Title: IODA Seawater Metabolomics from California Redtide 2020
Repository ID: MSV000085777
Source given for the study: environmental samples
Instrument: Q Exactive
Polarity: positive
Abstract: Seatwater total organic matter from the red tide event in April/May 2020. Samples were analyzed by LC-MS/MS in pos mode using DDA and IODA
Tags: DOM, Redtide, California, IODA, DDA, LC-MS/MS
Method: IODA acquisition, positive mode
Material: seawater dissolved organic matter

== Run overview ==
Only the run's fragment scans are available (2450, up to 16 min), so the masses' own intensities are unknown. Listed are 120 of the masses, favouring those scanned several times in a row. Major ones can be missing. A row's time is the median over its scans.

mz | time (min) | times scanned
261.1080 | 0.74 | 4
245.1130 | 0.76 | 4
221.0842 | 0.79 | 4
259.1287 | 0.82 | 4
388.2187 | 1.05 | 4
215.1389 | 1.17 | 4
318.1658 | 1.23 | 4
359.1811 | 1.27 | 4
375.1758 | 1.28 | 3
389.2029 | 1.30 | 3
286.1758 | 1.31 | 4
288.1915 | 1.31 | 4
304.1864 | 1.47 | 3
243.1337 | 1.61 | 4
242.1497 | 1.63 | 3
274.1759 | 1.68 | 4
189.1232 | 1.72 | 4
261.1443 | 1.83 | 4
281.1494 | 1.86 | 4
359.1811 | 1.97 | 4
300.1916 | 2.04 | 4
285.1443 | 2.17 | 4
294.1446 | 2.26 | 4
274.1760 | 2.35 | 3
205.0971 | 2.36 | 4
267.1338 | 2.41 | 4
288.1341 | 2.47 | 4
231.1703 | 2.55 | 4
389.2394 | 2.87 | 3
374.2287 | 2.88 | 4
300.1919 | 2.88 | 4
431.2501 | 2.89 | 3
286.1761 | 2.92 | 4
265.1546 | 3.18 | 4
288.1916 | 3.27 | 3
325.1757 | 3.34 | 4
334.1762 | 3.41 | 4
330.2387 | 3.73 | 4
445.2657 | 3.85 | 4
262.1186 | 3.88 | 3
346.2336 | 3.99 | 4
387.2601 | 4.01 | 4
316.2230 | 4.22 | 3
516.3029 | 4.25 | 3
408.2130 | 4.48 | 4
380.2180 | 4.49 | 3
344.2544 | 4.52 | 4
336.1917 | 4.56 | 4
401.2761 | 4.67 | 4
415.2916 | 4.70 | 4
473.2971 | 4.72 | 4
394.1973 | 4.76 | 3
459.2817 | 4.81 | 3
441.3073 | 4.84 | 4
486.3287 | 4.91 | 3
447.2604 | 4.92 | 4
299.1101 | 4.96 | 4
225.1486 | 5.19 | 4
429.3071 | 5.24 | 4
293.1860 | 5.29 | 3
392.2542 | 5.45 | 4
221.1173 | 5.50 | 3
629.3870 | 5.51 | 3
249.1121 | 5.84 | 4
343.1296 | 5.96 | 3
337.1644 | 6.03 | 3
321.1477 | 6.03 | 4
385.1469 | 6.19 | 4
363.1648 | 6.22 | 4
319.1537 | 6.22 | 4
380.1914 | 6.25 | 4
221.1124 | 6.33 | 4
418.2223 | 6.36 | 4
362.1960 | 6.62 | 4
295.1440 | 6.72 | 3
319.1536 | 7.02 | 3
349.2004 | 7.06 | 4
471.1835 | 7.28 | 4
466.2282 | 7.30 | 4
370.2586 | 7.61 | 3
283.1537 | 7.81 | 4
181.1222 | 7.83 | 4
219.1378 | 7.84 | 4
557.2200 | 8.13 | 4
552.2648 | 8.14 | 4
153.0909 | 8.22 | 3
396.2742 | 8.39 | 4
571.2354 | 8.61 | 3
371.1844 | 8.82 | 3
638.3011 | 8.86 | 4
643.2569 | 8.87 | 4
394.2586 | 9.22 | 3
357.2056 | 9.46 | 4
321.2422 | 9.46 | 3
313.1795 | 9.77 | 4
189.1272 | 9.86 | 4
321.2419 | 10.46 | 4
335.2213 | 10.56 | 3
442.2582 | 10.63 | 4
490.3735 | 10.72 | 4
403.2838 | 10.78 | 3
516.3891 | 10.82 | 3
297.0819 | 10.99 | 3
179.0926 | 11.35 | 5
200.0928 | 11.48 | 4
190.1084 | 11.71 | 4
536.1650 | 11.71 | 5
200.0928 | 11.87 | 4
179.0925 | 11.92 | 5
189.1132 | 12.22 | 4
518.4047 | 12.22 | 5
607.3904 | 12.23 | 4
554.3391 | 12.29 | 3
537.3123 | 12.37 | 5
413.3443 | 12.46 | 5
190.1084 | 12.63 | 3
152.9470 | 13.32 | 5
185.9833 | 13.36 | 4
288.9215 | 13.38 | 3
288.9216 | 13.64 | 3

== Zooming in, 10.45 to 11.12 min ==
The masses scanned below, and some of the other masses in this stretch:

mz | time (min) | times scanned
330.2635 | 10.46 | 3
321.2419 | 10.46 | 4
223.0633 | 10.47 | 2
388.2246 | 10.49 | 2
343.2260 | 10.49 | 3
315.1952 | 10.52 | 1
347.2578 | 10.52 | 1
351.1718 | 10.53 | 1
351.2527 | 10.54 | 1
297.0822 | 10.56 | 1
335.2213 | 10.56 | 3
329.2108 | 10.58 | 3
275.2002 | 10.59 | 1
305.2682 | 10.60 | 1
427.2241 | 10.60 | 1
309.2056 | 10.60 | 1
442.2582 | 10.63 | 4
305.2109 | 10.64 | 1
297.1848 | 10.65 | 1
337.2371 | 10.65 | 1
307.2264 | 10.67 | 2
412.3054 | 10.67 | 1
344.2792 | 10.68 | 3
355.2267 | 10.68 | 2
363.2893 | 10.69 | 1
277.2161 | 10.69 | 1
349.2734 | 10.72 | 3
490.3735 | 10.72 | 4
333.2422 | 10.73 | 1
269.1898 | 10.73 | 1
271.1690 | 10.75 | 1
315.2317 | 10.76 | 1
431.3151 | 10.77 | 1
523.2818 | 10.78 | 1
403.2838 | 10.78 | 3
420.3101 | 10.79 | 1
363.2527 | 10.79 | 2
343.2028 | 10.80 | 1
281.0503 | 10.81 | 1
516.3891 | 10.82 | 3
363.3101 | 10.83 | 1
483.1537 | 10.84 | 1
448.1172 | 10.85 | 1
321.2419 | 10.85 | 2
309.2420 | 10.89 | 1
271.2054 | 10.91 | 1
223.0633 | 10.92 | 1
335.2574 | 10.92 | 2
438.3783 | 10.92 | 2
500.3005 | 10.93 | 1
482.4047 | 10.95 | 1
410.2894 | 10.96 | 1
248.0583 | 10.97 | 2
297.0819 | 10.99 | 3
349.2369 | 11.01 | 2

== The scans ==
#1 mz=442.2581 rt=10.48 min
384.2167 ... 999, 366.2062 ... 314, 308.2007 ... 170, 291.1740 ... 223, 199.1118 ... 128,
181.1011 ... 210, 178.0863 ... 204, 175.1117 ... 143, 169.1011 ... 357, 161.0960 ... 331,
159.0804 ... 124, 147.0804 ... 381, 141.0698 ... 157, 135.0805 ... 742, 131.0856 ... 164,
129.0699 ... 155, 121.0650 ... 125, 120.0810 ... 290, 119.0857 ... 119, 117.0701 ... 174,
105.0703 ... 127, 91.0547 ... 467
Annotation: Best ion formula, uncertain: C26H36NO5+.
Peaks: 91.0547 C7H7+ | 105.0703 C8H9+ | 117.0701 C9H9+ | 119.0857 C9H11+ | 120.0810 C8H10N+ | 121.0650 C8H9O+ | 129.0699 C10H9+ | 135.0805 C9H11O+ | 141.0698 C11H9+ | 147.0804 C10H11O+ | 159.0804 C11H11O+ | 161.0960 C11H13O+ | 169.1011 C13H13+ | 175.1117 C12H15O+ | 178.0863 C10H12NO2+ | 181.1011 C14H13+ | 199.1118 C14H15O+ | 291.1740 C21H23O+ | 308.2007 C21H26NO+ | 366.2062 C23H28NO3+ loss of C3H8O2 | 384.2167 C23H30NO4+ loss of C3H6O

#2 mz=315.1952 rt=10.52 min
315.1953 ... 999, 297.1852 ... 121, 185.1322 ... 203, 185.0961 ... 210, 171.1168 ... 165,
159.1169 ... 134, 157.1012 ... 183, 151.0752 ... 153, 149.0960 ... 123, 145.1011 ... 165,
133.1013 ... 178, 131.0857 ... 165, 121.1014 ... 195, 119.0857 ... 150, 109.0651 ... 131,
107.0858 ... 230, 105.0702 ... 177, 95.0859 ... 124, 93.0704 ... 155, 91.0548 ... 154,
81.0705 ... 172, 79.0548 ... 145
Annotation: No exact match. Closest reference: dydrogesterone, CC(=O)C1CCC2C3C=CC4=CC(=O)CCC4(C)C3CCC12C ([M+H]+ 313.2162), shifted by +1.9793 (+O -CH2). So [M+H]+ of C20H26O3. The link is tentative.
Peaks: 79.0548 C6H7+ | 81.0705 C6H9+ | 91.0548 C7H7+ | 93.0704 C7H9+ | 95.0859 C7H11+ | 105.0702 C8H9+ | 107.0858 C8H11+ | 109.0651 C7H9O+ | 119.0857 C9H11+ | 121.1014 C9H13+ | 149.0960 C10H13O+ | 151.0752 C9H11O2+ | 157.1012 C12H13+ | 159.1169 C12H15+ | 171.1168 C13H15+ | 185.0961 C13H13O+ | 185.1322 C14H17+ | 315.1953 C20H27O3+ precursor

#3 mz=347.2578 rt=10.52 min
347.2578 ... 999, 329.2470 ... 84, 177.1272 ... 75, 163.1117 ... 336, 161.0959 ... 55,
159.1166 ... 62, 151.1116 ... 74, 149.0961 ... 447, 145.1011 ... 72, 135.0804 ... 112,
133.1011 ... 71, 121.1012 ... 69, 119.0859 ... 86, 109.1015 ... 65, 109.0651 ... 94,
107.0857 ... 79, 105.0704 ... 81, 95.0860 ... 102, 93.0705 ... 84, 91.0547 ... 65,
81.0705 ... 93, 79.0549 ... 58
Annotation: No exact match. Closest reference: 7-ethenyl-1,4a,7-trimethyl-6-oxo-2,3,4,8,8a,9,10,10a-octahydrophenanthrene-1-carboxylic acid, C=CC1(C)CC2CCC3C(C)(C(=O)O)CCCC3(C)C2=CC1=O ([M+H]+ 317.2111), shifted by +30.0470 (+C2H6). Ion C22H35O3+, neutral C22H34O3. The formula is firmer than the structure.
Peaks: 79.0549 C6H7+ | 81.0705 C6H9+ | 91.0547 C7H7+ | 93.0705 C7H9+ | 95.0860 C7H11+ | 105.0704 C8H9+ | 107.0857 C8H11+ | 109.1015 C8H13+ | 119.0859 C9H11+ | 121.1012 C9H13+ | 135.0804 C9H11O+ | 149.0961 C10H13O+ | 151.1116 C10H15O+ | 159.1166 C12H15+ | 161.0959 C11H13O+ | 163.1117 C11H15O+ | 177.1272 C12H17O+ | 347.2578 C22H35O3+ precursor

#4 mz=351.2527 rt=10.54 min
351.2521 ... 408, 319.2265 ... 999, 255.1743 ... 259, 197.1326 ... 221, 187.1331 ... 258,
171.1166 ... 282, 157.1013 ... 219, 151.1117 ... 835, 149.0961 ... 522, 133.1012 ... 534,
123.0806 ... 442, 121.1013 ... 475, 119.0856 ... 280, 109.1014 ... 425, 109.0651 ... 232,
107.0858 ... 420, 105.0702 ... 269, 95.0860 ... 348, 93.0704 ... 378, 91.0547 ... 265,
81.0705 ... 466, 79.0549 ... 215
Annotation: Likely formula C21H34O4 ([M+H]+, ion C21H35O4+).
Peaks: 79.0549 C6H7+ | 81.0705 C6H9+ | 91.0547 C7H7+ | 93.0704 C7H9+ | 95.0860 C7H11+ | 105.0702 C8H9+ | 107.0858 C8H11+ | 109.0651 C7H9O+ | 109.1014 C8H13+ | 119.0856 C9H11+ | 121.1013 C9H13+ | 123.0806 C8H11O+ | 149.0961 C10H13O+ | 151.1117 C10H15O+ | 157.1013 C12H13+ | 171.1166 C13H15+ | 187.1331 C10H19O3+ | 255.1743 C18H23O+ | 319.2265 C20H31O3+ loss of CH4O | 351.2521 C21H35O4+ precursor

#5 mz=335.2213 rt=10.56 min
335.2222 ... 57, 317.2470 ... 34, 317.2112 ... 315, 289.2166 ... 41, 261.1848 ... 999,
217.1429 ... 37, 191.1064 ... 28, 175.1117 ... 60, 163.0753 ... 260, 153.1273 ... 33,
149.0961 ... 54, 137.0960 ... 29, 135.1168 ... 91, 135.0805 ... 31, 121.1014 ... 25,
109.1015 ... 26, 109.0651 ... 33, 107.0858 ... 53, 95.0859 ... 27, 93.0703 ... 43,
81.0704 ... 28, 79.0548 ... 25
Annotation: Composition C20H31O4+; not identified further.
Peaks: 93.0703 C7H9+ | 107.0858 C8H11+ | 135.1168 C10H15+ | 149.0961 C10H13O+ | 163.0753 C10H11O2+ | 175.1117 C12H15O+ | 261.1848 C17H25O2+ loss of C3H6O2 | 289.2166 C19H29O2+ loss of CH2O2 | 317.2112 C20H29O3+ loss of H2O | 335.2222 C20H31O4+ precursor

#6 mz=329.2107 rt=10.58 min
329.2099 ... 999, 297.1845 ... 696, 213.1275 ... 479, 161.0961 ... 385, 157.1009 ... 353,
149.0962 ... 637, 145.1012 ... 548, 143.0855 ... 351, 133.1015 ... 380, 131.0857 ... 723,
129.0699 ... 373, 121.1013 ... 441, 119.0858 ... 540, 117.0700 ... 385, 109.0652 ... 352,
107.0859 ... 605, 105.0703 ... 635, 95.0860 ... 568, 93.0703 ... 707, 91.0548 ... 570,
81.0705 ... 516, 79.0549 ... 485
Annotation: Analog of dydrogesterone (CC(=O)C1CCC2C3C=CC4=CC(=O)CCC4(C)C3CCC12C); mass difference +15.9949, +O. So [M+H]+ of C21H28O3. Most simply an extra oxygen (hydroxylated or oxidized form), position undetermined. The link is tentative.
Peaks: 79.0549 C6H7+ | 81.0705 C6H9+ | 91.0548 C7H7+ | 93.0703 C7H9+ | 95.0860 C7H11+ | 105.0703 C8H9+ | 107.0859 C8H11+ | 109.0652 C7H9O+ | 117.0700 C9H9+ | 119.0858 C9H11+ | 121.1013 C9H13+ | 129.0699 C10H9+ | 143.0855 C11H11+ | 149.0962 C10H13O+ | 157.1009 C12H13+ | 161.0961 C11H13O+ | 213.1275 C15H17O+ | 329.2099 C21H29O3+ precursor

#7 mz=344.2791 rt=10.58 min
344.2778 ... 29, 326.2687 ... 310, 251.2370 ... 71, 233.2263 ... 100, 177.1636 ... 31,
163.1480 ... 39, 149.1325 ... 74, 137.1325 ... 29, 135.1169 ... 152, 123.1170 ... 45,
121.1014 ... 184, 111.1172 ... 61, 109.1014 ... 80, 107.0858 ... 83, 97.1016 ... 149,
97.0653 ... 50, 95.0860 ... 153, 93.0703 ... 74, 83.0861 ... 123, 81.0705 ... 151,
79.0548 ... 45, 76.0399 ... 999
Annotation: Composition C19H38NO4+; not identified further. Likely class: Carboxylic acids and derivatives.
Peaks: 76.0399 C2H6NO2+ | 79.0548 C6H7+ | 81.0705 C6H9+ | 83.0861 C6H11+ | 93.0703 C7H9+ | 95.0860 C7H11+ | 97.0653 C6H9O+ | 97.1016 C7H13+ | 107.0858 C8H11+ | 109.1014 C8H13+ | 111.1172 C8H15+ | 121.1014 C9H13+ | 123.1170 C9H15+ | 135.1169 C10H15+ | 149.1325 C11H17+ | 233.2263 C17H29+ | 251.2370 C17H31O+ loss of C2H7NO3 | 326.2687 C19H36NO3+ loss of H2O | 344.2778 C19H38NO4+ precursor

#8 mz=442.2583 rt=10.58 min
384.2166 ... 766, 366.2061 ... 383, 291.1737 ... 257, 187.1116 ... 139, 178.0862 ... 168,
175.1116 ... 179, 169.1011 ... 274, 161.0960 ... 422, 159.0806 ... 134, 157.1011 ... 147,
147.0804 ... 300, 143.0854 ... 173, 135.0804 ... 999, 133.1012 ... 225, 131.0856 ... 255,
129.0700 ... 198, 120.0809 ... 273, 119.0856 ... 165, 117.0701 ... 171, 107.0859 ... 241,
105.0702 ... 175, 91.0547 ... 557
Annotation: Best ion formula, uncertain: C26H36NO5+.
Peaks: 91.0547 C7H7+ | 105.0702 C8H9+ | 107.0859 C8H11+ | 117.0701 C9H9+ | 119.0856 C9H11+ | 120.0809 C8H10N+ | 129.0700 C10H9+ | 135.0804 C9H11O+ | 143.0854 C11H11+ | 147.0804 C10H11O+ | 157.1011 C12H13+ | 159.0806 C11H11O+ | 161.0960 C11H13O+ | 169.1011 C13H13+ | 175.1116 C12H15O+ | 178.0862 C10H12NO2+ | 187.1116 C13H15O+ | 291.1737 C21H23O+ | 366.2061 C23H28NO3+ loss of C3H8O2 | 384.2166 C23H30NO4+ loss of C3H6O

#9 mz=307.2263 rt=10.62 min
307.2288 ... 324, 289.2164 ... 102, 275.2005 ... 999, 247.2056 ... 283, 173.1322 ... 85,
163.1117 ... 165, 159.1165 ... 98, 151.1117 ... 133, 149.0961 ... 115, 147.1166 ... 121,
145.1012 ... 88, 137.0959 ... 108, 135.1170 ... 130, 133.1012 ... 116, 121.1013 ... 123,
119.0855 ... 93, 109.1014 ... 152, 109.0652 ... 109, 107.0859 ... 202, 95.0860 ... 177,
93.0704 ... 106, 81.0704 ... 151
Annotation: Likely formula C19H30O3 ([M+H]+, ion C19H31O3+).
Peaks: 81.0704 C6H9+ | 93.0704 C7H9+ | 95.0860 C7H11+ | 107.0859 C8H11+ | 109.0652 C7H9O+ | 109.1014 C8H13+ | 119.0855 C9H11+ | 121.1013 C9H13+ | 135.1170 C10H15+ | 137.0959 C9H13O+ | 147.1166 C11H15+ | 149.0961 C10H13O+ | 151.1117 C10H15O+ | 159.1165 C12H15+ | 163.1117 C11H15O+ | 173.1322 C13H17+ | 247.2056 C17H27O+ loss of C2H4O2 | 275.2005 C18H27O2+ loss of CH4O | 289.2164 C19H29O2+ loss of H2O | 307.2288 C19H31O3+ precursor

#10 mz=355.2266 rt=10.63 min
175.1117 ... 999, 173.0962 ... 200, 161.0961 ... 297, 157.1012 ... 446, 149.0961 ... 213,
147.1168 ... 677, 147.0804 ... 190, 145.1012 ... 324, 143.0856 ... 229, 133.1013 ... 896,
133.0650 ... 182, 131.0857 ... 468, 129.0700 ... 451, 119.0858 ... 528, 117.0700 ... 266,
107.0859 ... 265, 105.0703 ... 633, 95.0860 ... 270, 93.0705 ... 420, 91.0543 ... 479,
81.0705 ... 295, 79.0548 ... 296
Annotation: Composition C23H31O3+; not identified further.
Peaks: 79.0548 C6H7+ | 81.0705 C6H9+ | 91.0543 C7H7+ | 93.0705 C7H9+ | 95.0860 C7H11+ | 105.0703 C8H9+ | 107.0859 C8H11+ | 117.0700 C9H9+ | 119.0858 C9H11+ | 129.0700 C10H9+ | 133.0650 C9H9O+ | 143.0856 C11H11+ | 147.0804 C10H11O+ | 147.1168 C11H15+ | 149.0961 C10H13O+ | 157.1012 C12H13+ | 161.0961 C11H13O+ | 173.0962 C12H13O+ | 175.1117 C12H15O+

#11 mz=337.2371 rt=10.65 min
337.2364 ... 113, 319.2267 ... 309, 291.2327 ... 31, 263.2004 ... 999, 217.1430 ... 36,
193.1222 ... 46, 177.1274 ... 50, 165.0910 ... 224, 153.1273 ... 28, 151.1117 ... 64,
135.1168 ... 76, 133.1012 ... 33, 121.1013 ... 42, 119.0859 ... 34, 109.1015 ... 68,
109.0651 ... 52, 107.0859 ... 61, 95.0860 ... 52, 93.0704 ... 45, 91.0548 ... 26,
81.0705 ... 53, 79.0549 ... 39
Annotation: Composition C20H33O4+; not identified further.
Peaks: 81.0705 C6H9+ | 93.0704 C7H9+ | 95.0860 C7H11+ | 107.0859 C8H11+ | 109.0651 C7H9O+ | 109.1015 C8H13+ | 121.1013 C9H13+ | 135.1168 C10H15+ | 151.1117 C10H15O+ | 165.0910 C10H13O2+ | 177.1274 C12H17O+ | 193.1222 C12H17O2+ | 263.2004 C17H27O2+ loss of C3H6O2 | 319.2267 C20H31O3+ loss of H2O | 337.2364 C20H33O4+ precursor

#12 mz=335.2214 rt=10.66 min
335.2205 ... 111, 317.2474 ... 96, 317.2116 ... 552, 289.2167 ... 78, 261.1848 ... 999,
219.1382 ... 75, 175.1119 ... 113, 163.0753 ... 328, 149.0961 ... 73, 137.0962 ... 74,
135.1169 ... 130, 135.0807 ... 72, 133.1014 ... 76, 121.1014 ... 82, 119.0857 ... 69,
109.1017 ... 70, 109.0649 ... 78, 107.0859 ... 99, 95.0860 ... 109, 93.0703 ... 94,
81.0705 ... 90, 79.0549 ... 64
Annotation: Likely formula C20H30O4 ([M+H]+, ion C20H31O4+).
Peaks: 79.0549 C6H7+ | 81.0705 C6H9+ | 93.0703 C7H9+ | 95.0860 C7H11+ | 107.0859 C8H11+ | 109.0649 C7H9O+ | 109.1017 C8H13+ | 119.0857 C9H11+ | 121.1014 C9H13+ | 135.0807 C9H11O+ | 135.1169 C10H15+ | 137.0962 C9H13O+ | 149.0961 C10H13O+ | 163.0753 C10H11O2+ | 175.1119 C12H15O+ | 219.1382 C14H19O2+ | 261.1848 C17H25O2+ loss of C3H6O2 | 289.2167 C19H29O2+ loss of CH2O2 | 317.2116 C20H29O3+ loss of H2O | 335.2205 C20H31O4+ precursor

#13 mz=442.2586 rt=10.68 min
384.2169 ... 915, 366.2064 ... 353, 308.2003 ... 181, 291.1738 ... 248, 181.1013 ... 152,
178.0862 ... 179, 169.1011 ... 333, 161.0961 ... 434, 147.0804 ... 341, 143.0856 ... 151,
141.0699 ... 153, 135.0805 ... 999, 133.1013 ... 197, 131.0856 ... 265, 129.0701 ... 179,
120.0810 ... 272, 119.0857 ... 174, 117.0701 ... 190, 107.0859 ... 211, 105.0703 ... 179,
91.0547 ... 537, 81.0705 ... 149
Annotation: Best ion formula, uncertain: C26H36NO5+.
Peaks: 81.0705 C6H9+ | 91.0547 C7H7+ | 105.0703 C8H9+ | 107.0859 C8H11+ | 117.0701 C9H9+ | 119.0857 C9H11+ | 120.0810 C8H10N+ | 129.0701 C10H9+ | 135.0805 C9H11O+ | 141.0699 C11H9+ | 143.0856 C11H11+ | 147.0804 C10H11O+ | 161.0961 C11H13O+ | 169.1011 C13H13+ | 178.0862 C10H12NO2+ | 181.1013 C14H13+ | 291.1738 C21H23O+ | 308.2003 C21H26NO+ | 366.2064 C23H28NO3+ loss of C3H8O2 | 384.2169 C23H30NO4+ loss of C3H6O

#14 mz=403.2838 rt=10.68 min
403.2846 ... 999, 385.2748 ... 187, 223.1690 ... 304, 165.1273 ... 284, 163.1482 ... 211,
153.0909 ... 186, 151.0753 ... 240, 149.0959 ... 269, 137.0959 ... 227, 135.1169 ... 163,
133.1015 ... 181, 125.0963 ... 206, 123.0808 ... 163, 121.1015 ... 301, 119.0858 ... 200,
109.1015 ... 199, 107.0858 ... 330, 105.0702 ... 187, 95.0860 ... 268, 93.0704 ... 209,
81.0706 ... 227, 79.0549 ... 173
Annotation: Composition C25H39O4+; not identified further.
Peaks: 79.0549 C6H7+ | 81.0706 C6H9+ | 93.0704 C7H9+ | 95.0860 C7H11+ | 105.0702 C8H9+ | 107.0858 C8H11+ | 109.1015 C8H13+ | 119.0858 C9H11+ | 121.1015 C9H13+ | 123.0808 C8H11O+ | 125.0963 C8H13O+ | 135.1169 C10H15+ | 137.0959 C9H13O+ | 149.0959 C10H13O+ | 151.0753 C9H11O2+ | 153.0909 C9H13O2+ | 163.1482 C12H19+ | 165.1273 C11H17O+ | 223.1690 C14H23O2+ | 385.2748 C25H37O3+ loss of H2O | 403.2846 C25H39O4+ precursor

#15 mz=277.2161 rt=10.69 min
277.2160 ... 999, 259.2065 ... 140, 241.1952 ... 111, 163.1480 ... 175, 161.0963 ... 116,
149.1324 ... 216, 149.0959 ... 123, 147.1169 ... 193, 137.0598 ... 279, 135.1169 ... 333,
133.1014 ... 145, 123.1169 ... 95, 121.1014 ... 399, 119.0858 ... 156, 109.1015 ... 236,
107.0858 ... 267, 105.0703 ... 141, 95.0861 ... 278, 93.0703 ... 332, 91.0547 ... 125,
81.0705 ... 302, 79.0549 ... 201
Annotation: Composition C18H29O2+; not identified further.
Peaks: 79.0549 C6H7+ | 81.0705 C6H9+ | 91.0547 C7H7+ | 93.0703 C7H9+ | 95.0861 C7H11+ | 105.0703 C8H9+ | 107.0858 C8H11+ | 109.1015 C8H13+ | 119.0858 C9H11+ | 121.1014 C9H13+ | 123.1169 C9H15+ | 135.1169 C10H15+ | 137.0598 C8H9O2+ | 147.1169 C11H15+ | 149.0959 C10H13O+ | 149.1324 C11H17+ | 161.0963 C11H13O+ | 163.1480 C12H19+ | 241.1952 C18H25+ loss of 2 H2O | 259.2065 C18H27O+ loss of H2O | 277.2160 C18H29O2+ precursor

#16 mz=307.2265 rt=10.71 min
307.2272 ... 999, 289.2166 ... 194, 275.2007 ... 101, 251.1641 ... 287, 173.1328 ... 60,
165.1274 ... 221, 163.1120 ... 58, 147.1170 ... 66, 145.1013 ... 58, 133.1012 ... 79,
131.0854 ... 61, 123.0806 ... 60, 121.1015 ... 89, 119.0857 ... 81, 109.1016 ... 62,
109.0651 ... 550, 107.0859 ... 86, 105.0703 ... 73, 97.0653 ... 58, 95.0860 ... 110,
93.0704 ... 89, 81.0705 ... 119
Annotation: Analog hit: 2-Methyl-6-methylidene-9-propan-2-yl-11-oxatricyclo[6.2.1.01,5]undecan-8-ol | C=C1CC2(O)OC3(CC2C(C)C)C(C)CCC13 | [M+H-H2O]+ | delta +88.0524 | +C4H8O2. Ion formula C19H31O3+. Treat the relationship as a lead only.
Peaks: 81.0705 C6H9+ | 93.0704 C7H9+ | 95.0860 C7H11+ | 97.0653 C6H9O+ | 105.0703 C8H9+ | 107.0859 C8H11+ | 109.0651 C7H9O+ | 109.1016 C8H13+ | 119.0857 C9H11+ | 121.1015 C9H13+ | 123.0806 C8H11O+ | 147.1170 C11H15+ | 163.1120 C11H15O+ | 173.1328 C13H17+ | 251.1641 C15H23O3+ loss of C4H8 | 289.2166 C19H29O2+ loss of H2O | 307.2272 C19H31O3+ precursor

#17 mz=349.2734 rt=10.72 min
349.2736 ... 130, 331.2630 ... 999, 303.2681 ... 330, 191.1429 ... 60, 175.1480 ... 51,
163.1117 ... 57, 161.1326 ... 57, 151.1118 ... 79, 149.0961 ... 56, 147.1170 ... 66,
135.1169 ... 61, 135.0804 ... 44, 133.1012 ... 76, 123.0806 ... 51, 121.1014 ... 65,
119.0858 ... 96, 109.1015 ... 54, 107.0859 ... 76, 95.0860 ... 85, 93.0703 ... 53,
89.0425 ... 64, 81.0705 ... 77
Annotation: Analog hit: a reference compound | CC1=C(CCC(C)CC(=O)O)C2(C)CCCC(C)(C)C2C(=O)C1 | [M+H]+ | delta +28.0313 | +C2H4. That gives C22H36O3 ([M+H]+). Treat the relationship as a lead only.
Peaks: 81.0705 C6H9+ | 93.0703 C7H9+ | 95.0860 C7H11+ | 107.0859 C8H11+ | 109.1015 C8H13+ | 119.0858 C9H11+ | 121.1014 C9H13+ | 123.0806 C8H11O+ | 135.0804 C9H11O+ | 135.1169 C10H15+ | 147.1170 C11H15+ | 149.0961 C10H13O+ | 151.1118 C10H15O+ | 161.1326 C12H17+ | 163.1117 C11H15O+ | 175.1480 C13H19+ | 191.1429 C13H19O+ | 303.2681 C21H35O+ loss of CH2O2 | 331.2630 C22H35O2+ loss of H2O | 349.2736 C22H37O3+ precursor

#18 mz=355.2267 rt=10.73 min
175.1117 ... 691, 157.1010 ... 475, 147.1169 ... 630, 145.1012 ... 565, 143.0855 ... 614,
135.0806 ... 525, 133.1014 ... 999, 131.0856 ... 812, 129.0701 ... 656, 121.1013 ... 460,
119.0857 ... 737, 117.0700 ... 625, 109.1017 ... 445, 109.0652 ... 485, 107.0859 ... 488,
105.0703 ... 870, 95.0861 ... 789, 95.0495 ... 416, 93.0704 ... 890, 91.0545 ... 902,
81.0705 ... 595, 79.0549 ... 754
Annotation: Composition C23H31O3+; not identified further.
Peaks: 79.0549 C6H7+ | 81.0705 C6H9+ | 91.0545 C7H7+ | 93.0704 C7H9+ | 95.0495 C6H7O+ | 95.0861 C7H11+ | 105.0703 C8H9+ | 107.0859 C8H11+ | 109.0652 C7H9O+ | 109.1017 C8H13+ | 117.0700 C9H9+ | 119.0857 C9H11+ | 121.1013 C9H13+ | 129.0701 C10H9+ | 135.0806 C9H11O+ | 143.0855 C11H11+ | 147.1169 C11H15+ | 157.1010 C12H13+ | 175.1117 C12H15O+

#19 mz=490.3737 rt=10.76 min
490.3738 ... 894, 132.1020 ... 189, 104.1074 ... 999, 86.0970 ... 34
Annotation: Composition C26H52NO7+; not identified further.
Peaks: 104.1074 C5H14NO+ | 132.1020 C6H14NO2+ | 490.3738 C26H52NO7+ precursor

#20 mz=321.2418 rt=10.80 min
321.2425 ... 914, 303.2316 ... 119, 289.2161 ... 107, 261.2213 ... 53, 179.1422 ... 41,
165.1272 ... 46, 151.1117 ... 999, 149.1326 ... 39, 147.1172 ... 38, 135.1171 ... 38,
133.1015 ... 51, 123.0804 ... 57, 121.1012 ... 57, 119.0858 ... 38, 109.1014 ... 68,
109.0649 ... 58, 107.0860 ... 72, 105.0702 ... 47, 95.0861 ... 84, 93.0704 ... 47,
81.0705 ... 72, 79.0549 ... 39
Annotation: Composition C20H33O3+; not identified further.
Peaks: 81.0705 C6H9+ | 93.0704 C7H9+ | 95.0861 C7H11+ | 105.0702 C8H9+ | 107.0860 C8H11+ | 109.0649 C7H9O+ | 109.1014 C8H13+ | 121.1012 C9H13+ | 123.0804 C8H11O+ | 151.1117 C10H15O+ | 165.1272 C11H17O+ | 179.1422 C12H19O+ | 261.2213 C18H29O+ loss of C2H4O2 | 289.2161 C19H29O2+ loss of CH4O | 303.2316 C20H31O2+ loss of H2O | 321.2425 C20H33O3+ precursor
Chance of each structure for C20H32O3 [M+H]+: 14% 11-(3,4-dimethyl-5-propylfuran-2-yl)undec-10-enoic acid, CCCc1oc(C=CCCCCCCCCC(=O)O)c(C)c1C | 86% none of these

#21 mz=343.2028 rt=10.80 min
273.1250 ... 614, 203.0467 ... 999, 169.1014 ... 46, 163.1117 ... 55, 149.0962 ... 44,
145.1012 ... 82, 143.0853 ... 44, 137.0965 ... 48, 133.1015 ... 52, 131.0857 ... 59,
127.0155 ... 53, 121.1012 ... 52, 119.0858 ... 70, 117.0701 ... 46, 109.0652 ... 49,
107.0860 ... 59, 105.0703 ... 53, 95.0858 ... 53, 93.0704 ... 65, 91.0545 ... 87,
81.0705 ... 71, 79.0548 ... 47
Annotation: Formula candidates: C18H32O4P+, score 0.23. Fragments with one fitting formula: 163.1117 C11H15O+, 121.1012 C9H13+, 119.0858 C9H11+, 107.0860 C8H11+, 105.0703 C8H9+, 95.0858 C7H11+, 93.0704 C7H9+, 91.0545 C7H7+, 81.0705 C6H9+.

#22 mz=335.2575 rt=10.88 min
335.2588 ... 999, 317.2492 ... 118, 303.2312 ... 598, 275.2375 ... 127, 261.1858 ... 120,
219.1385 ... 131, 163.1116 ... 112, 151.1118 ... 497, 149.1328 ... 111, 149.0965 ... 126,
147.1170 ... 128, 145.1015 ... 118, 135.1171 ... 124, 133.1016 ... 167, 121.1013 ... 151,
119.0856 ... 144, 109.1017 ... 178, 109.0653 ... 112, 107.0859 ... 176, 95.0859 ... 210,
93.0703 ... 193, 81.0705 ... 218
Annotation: Composition C21H35O3+; not identified further.
Peaks: 81.0705 C6H9+ | 93.0703 C7H9+ | 95.0859 C7H11+ | 107.0859 C8H11+ | 109.0653 C7H9O+ | 109.1017 C8H13+ | 119.0856 C9H11+ | 121.1013 C9H13+ | 135.1171 C10H15+ | 147.1170 C11H15+ | 149.0965 C10H13O+ | 149.1328 C11H17+ | 151.1118 C10H15O+ | 163.1116 C11H15O+ | 219.1385 C14H19O2+ | 261.1858 C17H25O2+ loss of C4H10O | 275.2375 C19H31O+ loss of C2H4O2 | 303.2312 C20H31O2+ loss of CH4O | 335.2588 C21H35O3+ precursor

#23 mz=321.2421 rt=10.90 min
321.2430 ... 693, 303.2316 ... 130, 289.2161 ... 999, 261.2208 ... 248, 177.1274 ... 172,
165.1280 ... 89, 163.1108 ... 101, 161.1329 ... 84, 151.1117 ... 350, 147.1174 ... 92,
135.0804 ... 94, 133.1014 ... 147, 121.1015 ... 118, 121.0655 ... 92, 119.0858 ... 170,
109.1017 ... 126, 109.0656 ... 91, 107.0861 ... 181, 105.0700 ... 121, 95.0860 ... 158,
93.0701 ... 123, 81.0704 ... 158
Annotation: Likely formula C20H32O3 ([M+H]+, ion C20H33O3+).
Peaks: 81.0704 C6H9+ | 93.0701 C7H9+ | 95.0860 C7H11+ | 105.0700 C8H9+ | 107.0861 C8H11+ | 109.0656 C7H9O+ | 109.1017 C8H13+ | 119.0858 C9H11+ | 121.0655 C8H9O+ | 121.1015 C9H13+ | 135.0804 C9H11O+ | 147.1174 C11H15+ | 151.1117 C10H15O+ | 161.1329 C12H17+ | 165.1280 C11H17O+ | 177.1274 C12H17O+ | 261.2208 C18H29O+ loss of C2H4O2 | 289.2161 C19H29O2+ loss of CH4O | 303.2316 C20H31O2+ loss of H2O | 321.2430 C20H33O3+ precursor

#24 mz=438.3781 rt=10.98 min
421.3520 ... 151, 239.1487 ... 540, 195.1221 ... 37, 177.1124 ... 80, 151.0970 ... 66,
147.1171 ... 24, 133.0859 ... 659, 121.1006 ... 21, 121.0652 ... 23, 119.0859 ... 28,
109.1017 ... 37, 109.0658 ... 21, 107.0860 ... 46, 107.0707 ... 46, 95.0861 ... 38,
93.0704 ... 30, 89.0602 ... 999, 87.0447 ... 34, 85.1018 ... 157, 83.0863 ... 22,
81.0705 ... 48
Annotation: Likely formula C23H48O6 ([M+NH4]+, ion C23H52NO6+). Likely class: Organooxygen compounds.
Peaks: 81.0705 C6H9+ | 85.1018 C6H13+ | 107.0707 C4H11O3+ | 107.0860 C8H11+ | 151.0970 C6H15O4+ | 239.1487 C10H23O6+ | 421.3520 C23H49O6+ loss of NH3

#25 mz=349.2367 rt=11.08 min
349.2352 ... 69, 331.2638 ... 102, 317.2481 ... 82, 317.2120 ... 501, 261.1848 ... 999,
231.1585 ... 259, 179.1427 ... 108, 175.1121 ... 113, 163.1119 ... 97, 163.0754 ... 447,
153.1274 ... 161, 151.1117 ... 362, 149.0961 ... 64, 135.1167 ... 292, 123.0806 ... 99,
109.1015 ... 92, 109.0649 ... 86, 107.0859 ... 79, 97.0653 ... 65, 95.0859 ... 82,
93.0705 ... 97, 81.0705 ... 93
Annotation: Composition C21H33O4+; not identified further.
Peaks: 81.0705 C6H9+ | 93.0705 C7H9+ | 95.0859 C7H11+ | 97.0653 C6H9O+ | 107.0859 C8H11+ | 109.0649 C7H9O+ | 109.1015 C8H13+ | 123.0806 C8H11O+ | 135.1167 C10H15+ | 149.0961 C10H13O+ | 151.1117 C10H15O+ | 153.1274 C10H17O+ | 163.0754 C10H11O2+ | 163.1119 C11H15O+ | 175.1121 C12H15O+ | 179.1427 C12H19O+ | 231.1585 C12H23O4+ | 261.1848 C17H25O2+ loss of C4H8O2 | 317.2120 C20H29O3+ loss of CH4O | 349.2352 C21H33O4+ precursor

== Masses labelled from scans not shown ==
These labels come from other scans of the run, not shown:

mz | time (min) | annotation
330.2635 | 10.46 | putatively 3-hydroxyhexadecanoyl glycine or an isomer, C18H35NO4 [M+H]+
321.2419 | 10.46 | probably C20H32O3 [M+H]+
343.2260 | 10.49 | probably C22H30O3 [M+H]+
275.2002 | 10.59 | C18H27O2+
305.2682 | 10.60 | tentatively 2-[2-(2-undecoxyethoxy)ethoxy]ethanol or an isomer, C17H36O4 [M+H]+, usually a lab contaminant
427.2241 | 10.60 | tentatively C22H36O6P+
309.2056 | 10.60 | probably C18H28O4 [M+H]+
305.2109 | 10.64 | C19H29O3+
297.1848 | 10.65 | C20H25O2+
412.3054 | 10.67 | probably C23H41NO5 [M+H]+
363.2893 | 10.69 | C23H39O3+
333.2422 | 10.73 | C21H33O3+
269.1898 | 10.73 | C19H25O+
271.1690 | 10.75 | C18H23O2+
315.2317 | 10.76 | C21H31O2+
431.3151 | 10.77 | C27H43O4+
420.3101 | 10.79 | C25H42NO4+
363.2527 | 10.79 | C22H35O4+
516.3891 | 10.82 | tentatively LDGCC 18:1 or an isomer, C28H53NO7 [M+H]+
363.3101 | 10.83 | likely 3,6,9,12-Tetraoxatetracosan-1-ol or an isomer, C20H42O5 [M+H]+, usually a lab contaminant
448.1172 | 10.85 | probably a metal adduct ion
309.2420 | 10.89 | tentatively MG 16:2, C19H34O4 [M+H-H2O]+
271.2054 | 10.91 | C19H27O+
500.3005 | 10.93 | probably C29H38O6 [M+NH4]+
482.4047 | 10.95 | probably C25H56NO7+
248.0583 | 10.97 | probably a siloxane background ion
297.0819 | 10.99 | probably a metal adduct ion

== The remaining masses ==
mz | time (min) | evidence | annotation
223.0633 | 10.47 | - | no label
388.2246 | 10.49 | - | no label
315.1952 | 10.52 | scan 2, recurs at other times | probably C20H26O3 [M+H]+ (perhaps background, or a peak's tail)
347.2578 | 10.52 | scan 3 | probably C22H34O3 [M+H]+
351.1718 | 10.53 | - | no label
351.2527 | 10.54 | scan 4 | probably C21H34O4 [M+H]+
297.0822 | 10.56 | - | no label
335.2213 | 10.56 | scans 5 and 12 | probably C20H30O4 [M+H]+
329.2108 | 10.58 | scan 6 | probably C21H28O3 [M+H]+
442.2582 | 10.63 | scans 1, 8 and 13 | tentatively C26H36NO5+
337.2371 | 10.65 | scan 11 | C20H33O4+
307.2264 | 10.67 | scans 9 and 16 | probably C19H30O3 [M+H]+
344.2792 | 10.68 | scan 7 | C19H38NO4+
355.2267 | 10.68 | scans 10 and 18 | C23H31O3+
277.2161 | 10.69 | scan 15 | C18H29O2+
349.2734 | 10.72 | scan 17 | probably C22H36O3 [M+H]+
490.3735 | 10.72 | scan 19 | C26H52NO7+
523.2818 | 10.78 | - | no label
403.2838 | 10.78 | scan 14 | C25H39O4+
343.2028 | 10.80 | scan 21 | no label
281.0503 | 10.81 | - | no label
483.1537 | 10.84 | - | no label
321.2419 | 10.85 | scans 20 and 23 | probably C20H32O3 [M+H]+
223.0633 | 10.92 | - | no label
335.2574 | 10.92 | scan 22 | C21H35O3+
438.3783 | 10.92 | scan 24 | probably C23H48O6 [M+NH4]+
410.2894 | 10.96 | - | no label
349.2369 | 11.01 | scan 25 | C21H33O4+